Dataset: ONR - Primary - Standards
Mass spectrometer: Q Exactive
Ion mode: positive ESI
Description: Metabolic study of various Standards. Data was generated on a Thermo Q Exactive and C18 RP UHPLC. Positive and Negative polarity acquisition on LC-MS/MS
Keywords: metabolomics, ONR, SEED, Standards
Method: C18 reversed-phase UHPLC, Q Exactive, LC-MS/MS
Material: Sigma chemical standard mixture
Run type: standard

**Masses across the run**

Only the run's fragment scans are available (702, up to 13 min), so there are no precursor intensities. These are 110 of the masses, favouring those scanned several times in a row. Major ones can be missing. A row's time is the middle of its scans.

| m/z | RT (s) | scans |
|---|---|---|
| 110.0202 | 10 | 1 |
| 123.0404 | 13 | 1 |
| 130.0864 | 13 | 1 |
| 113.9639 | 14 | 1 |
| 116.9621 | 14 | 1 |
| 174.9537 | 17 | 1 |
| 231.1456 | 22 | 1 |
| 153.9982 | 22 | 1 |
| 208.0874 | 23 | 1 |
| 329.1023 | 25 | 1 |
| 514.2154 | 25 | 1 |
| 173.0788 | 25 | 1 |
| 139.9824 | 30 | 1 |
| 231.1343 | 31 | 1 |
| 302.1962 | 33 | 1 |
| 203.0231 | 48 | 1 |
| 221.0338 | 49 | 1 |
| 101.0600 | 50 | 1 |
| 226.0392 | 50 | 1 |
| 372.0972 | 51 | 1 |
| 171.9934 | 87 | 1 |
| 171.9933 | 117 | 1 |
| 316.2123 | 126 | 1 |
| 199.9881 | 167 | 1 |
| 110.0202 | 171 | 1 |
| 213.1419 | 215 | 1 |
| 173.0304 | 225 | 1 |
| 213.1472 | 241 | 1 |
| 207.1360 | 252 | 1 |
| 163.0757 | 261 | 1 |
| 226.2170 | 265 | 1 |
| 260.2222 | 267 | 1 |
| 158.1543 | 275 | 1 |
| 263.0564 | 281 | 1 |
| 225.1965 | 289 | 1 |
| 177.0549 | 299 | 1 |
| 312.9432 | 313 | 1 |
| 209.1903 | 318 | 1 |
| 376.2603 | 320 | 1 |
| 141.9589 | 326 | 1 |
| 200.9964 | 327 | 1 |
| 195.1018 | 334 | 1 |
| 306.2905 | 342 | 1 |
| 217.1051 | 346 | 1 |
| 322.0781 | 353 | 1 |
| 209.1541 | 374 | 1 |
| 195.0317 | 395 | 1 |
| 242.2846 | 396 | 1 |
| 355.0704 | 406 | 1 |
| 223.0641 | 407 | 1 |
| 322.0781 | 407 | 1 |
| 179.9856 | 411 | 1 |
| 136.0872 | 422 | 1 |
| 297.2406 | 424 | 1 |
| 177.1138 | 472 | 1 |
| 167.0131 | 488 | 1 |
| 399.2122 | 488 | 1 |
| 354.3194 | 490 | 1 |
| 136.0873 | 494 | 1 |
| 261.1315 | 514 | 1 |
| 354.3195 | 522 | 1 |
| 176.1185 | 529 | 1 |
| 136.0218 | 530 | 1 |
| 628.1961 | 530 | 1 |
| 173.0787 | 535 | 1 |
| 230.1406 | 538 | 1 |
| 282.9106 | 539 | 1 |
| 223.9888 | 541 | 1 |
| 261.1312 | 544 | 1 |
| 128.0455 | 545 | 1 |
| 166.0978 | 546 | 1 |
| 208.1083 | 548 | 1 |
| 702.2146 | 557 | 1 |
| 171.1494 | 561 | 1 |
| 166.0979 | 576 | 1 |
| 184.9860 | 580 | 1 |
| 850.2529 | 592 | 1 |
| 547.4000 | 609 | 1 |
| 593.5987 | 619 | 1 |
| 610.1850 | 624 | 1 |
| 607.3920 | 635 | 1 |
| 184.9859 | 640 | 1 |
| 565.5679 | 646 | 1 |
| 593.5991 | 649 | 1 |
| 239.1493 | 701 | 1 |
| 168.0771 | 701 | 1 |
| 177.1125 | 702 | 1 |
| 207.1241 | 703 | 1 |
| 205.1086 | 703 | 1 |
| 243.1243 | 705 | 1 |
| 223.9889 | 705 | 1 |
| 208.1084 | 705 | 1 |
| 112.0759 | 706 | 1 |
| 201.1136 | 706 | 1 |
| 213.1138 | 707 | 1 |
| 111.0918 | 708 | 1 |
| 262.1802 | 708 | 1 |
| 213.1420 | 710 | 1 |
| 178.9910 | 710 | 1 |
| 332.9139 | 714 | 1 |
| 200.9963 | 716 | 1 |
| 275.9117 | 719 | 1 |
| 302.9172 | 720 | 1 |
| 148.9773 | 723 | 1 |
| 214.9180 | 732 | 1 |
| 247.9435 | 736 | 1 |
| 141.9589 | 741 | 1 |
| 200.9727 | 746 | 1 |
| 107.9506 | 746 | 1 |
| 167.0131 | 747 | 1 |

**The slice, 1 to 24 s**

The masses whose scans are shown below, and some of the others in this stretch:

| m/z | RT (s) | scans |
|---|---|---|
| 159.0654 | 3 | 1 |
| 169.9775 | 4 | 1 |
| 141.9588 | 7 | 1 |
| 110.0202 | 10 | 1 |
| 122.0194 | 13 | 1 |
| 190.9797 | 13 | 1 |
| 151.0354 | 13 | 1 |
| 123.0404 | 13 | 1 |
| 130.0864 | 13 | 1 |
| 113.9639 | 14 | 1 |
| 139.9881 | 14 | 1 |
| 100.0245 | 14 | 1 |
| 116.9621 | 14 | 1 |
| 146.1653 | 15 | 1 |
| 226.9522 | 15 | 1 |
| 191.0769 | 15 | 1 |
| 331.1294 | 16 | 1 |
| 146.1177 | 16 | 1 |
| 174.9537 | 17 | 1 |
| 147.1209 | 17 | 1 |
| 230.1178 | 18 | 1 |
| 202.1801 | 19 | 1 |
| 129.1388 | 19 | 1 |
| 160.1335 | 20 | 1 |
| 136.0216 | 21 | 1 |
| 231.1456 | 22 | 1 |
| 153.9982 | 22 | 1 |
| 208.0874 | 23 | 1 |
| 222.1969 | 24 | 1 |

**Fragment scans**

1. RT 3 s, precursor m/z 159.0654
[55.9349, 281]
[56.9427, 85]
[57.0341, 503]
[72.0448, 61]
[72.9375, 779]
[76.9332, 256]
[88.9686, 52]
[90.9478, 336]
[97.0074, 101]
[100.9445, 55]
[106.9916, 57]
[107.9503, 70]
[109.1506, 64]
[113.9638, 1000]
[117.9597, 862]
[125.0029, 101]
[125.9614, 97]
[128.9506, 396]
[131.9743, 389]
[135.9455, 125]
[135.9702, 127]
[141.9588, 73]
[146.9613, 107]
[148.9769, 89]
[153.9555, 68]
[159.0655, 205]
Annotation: Ion formula probably C7H11O4+. This spectrum alone may not be enough to confirm it. Some main peaks are unassigned, so the spectrum may be mixed.

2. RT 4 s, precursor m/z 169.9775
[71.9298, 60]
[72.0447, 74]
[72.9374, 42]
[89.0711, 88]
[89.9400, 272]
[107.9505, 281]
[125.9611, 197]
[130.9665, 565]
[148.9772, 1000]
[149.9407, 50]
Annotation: Reads as inorganic or metal-containing ion. (p = 0.80)

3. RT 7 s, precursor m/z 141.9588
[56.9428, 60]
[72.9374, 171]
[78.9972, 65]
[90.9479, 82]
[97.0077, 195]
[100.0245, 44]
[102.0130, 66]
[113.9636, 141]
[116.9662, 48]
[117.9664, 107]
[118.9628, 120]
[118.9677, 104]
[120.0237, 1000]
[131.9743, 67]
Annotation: Reads as inorganic or metal-containing ion. (p = 0.80)

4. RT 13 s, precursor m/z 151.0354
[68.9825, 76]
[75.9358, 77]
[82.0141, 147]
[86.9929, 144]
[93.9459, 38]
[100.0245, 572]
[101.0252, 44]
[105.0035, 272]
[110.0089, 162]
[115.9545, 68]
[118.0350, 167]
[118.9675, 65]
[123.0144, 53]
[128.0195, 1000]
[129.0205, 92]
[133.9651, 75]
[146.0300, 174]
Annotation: Reads as magnesium adduct ion (MgC5H7N2O2+). (p = 0.79)

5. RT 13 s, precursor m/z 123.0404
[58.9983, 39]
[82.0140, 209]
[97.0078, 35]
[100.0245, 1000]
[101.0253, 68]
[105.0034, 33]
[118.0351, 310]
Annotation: Reads as magnesium adduct ion (MgC4H7N2O+). (p = 0.89)

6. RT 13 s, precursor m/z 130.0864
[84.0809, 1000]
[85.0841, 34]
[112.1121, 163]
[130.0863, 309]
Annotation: [M+H]+ of C6H11NO2; best candidate, uncertain: Pipecolic acid, O=C(O)C1CCCCN1. (p = 0.61). Likely class: Carboxylic acids and derivatives.
Annotated peaks:
  84.0809: C5H10N+ (CH2O2 lost)
  130.0863: C6H12NO2+ precursor
Possible structures for C6H11NO2 [M+H]+ (probability):
  Pipecolic acid, O=C(O)C1CCCCN1 (0.61)
  other (0.39)

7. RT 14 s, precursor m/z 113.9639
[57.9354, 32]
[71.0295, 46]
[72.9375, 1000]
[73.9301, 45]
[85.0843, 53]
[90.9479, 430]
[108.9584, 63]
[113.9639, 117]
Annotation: Reads as iron adduct ion (FeC2H4NO+). (p = 0.97)

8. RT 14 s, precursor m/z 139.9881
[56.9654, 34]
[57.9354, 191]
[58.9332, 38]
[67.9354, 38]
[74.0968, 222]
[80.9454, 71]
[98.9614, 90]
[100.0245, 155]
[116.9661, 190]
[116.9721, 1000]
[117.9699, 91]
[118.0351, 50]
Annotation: Reads as inorganic or metal-containing ion. (p = 0.80)

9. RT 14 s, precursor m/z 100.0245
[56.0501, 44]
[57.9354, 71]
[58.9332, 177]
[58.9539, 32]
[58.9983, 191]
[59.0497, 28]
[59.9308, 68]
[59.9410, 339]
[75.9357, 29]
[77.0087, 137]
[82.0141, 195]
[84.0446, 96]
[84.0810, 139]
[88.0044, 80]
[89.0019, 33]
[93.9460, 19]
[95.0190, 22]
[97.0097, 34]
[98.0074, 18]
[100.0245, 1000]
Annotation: Losses from the precursor: H2O to 82.0141.

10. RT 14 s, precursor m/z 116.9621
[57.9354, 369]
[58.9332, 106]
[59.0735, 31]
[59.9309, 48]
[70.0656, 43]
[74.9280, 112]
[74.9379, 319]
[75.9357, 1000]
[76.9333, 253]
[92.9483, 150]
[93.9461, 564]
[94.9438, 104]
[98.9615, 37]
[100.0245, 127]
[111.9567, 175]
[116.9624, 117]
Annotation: Reads as inorganic or metal-containing ion. (p = 0.80)

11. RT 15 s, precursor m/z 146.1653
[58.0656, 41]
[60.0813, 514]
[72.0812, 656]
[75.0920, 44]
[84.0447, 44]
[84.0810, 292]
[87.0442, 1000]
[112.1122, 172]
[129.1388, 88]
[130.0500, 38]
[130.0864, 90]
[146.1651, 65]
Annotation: Ion formula C7H20N3+; adduct and structure open.

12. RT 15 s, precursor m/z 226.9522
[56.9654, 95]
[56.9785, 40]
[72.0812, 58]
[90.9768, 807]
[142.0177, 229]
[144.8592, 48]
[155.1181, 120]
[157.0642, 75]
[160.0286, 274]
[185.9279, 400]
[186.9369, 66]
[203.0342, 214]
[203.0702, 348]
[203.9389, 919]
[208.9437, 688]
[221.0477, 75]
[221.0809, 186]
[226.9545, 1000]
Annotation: Reads as salt cluster ion. (p = 0.80)

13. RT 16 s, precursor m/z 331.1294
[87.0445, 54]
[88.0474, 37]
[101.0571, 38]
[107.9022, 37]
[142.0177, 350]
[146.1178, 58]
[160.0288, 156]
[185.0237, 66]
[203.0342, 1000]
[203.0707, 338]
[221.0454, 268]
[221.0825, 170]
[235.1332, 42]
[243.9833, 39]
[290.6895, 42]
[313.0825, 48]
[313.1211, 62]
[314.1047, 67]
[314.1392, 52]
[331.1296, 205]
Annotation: Ion formula probably C17H19N2O5+. (p = 0.61).
Annotated peaks:
  87.0445: C4H7O2+
  203.0342: C11H7O4+ (C6H12N2O lost)
  203.0707: C12H11O3+ (C5H8N2O2 lost)
  221.0454: C11H9O5+ (C6H10N2 lost)
  235.1332: C14H19O3+ (C3N2O2 lost)
  331.1296: C17H19N2O5+ precursor

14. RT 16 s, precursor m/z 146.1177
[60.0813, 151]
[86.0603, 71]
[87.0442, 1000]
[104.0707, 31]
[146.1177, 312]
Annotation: [M]+ of C7H16NO2; best candidate, uncertain: Deoxycarnitine, C[N+](C)(C)CCCC(=O)O. (p = 0.61).
Annotated peaks:
  60.0813: C3H10N+ (C4H6O2 lost)
  86.0603: C4H8NO+ (C3H8O lost)
  87.0442: C4H7O2+ (C3H9N lost)
  146.1177: C7H16NO2+ precursor
Possible structures for C7H16NO2 [M]+ (probability):
  Deoxycarnitine, C[N+](C)(C)CCCC(=O)O (0.61)
  Acetylcholine, CC(=O)OCC[N+](C)(C)C (0.10)
  other (0.29)

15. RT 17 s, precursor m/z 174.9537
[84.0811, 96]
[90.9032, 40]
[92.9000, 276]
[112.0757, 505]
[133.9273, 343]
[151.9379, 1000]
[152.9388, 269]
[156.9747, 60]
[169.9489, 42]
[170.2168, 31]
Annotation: Reads as inorganic or metal-containing ion. (p = 0.80)

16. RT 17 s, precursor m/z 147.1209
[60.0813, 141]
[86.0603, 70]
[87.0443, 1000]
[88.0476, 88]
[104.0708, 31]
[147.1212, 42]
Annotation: [M]+ of C7H16NO2; best candidate, uncertain: Deoxycarnitine, C[N+](C)(C)CCCC(=O)O. What was isolated is the M+1 isotope of that ion. (p = 0.55)

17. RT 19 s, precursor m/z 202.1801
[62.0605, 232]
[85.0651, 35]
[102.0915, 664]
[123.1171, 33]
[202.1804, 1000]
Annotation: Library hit: 4-Hydroxy-1-(2-hydroxyethyl)-2,2,6,6-tetramethylpiperidine; C11H23NO2; [M+H]+; CC1(C)CC(O)CC(C)(C)N1CCO.
Annotated peaks:
  62.0605: C2H8NO+ (C9H16O lost)
  85.0651: C5H9O+ (C6H15NO lost)
  102.0915: C5H12NO+ (C6H12O lost)
  123.1171: C9H15+
  202.1804: C11H24NO2+ precursor

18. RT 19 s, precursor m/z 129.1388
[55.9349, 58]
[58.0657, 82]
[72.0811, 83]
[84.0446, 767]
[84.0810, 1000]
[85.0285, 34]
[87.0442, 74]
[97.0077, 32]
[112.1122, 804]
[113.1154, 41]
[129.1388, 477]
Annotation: Likely formula C7H16N2 ([M+H]+, ion C7H17N2+). (p = 0.89).
Annotated peaks:
  58.0657: C3H8N+ (C4H9N lost)
  72.0811: C4H10N+ (C3H7N lost)
  84.0810: C5H10N+ (C2H7N lost)
  112.1122: C7H14N+ (NH3 lost)
  129.1388: C7H17N2+ precursor
Possible structures for C7H16N2 [M+H]+ (probability):
  3-pyrrolidin-1-ylpropan-1-amine, NCCCN1CCCC1 (0.28)
  3-(butylideneamino)propan-1-amine, CCCC=NCCCN (0.04)
  other (0.68)

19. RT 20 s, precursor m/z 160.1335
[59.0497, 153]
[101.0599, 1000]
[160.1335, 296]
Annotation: Ion formula C8H18NO2+; adduct and structure open. (p = 1.00).
Annotated peaks:
  59.0497: C3H7O+ (C5H11NO lost)
  101.0599: C5H9O2+ (C3H9N lost)
  160.1335: C8H18NO2+ precursor

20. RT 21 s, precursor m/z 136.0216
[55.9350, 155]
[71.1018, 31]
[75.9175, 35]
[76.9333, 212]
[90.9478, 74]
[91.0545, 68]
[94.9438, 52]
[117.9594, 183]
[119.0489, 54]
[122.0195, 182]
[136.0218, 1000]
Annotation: Reads as inorganic or metal-containing ion. (p = 0.80)

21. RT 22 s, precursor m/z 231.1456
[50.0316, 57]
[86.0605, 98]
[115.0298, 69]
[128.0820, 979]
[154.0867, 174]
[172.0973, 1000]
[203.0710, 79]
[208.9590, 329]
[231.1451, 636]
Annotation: No confident match or formula.

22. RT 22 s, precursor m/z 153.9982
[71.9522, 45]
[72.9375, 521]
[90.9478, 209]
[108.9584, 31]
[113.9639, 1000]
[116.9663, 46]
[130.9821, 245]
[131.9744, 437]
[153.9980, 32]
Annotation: Reads as inorganic or metal-containing ion. (p = 0.80)

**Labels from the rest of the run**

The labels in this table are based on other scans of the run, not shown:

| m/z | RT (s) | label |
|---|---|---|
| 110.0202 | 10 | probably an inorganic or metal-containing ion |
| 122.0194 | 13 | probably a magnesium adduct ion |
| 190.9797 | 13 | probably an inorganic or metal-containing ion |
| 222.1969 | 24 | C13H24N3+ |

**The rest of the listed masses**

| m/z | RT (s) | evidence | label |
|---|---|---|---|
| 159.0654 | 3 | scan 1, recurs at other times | tentatively C7H11O4+ (the spectrum may be mixed) (perhaps background, or a peak's tail) |
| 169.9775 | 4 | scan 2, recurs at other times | probably an inorganic or metal-containing ion (perhaps background, or a peak's tail) |
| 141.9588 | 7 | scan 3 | probably an inorganic or metal-containing ion |
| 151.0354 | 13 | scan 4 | probably a magnesium adduct ion |
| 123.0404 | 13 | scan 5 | probably a magnesium adduct ion |
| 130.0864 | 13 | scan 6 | tentatively Pipecolic acid, C6H11NO2 [M+H]+ |
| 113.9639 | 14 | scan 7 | probably an iron adduct ion |
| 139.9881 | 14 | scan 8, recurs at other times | probably an inorganic or metal-containing ion (perhaps background, or a peak's tail) |
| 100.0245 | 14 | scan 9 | unlabelled |
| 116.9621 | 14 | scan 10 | probably an inorganic or metal-containing ion |
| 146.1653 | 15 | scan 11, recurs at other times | probably C7H20N3+ (perhaps background, or a peak's tail) |
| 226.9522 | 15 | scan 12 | probably a salt cluster ion |
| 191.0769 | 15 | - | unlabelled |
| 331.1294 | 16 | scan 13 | tentatively C17H19N2O5+ |
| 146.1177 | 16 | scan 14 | tentatively Deoxycarnitine, C7H16NO2 [M]+ |
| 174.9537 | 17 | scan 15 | probably an inorganic or metal-containing ion |
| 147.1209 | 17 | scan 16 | perhaps an isotope peak of C7H16NO2+ |
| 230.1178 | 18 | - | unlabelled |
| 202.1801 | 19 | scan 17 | putatively 4-Hydroxy-1-(2-hydroxyethyl)-2,2,6,6-tetramethylpiperidine, C11H23NO2 [M+H]+, usually a lab contaminant |
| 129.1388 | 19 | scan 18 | probably C7H16N2 [M+H]+ |
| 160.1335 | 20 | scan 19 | C8H18NO2+ |
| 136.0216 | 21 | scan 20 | probably an inorganic or metal-containing ion |
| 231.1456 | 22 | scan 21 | unlabelled |
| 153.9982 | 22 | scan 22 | probably an inorganic or metal-containing ion |
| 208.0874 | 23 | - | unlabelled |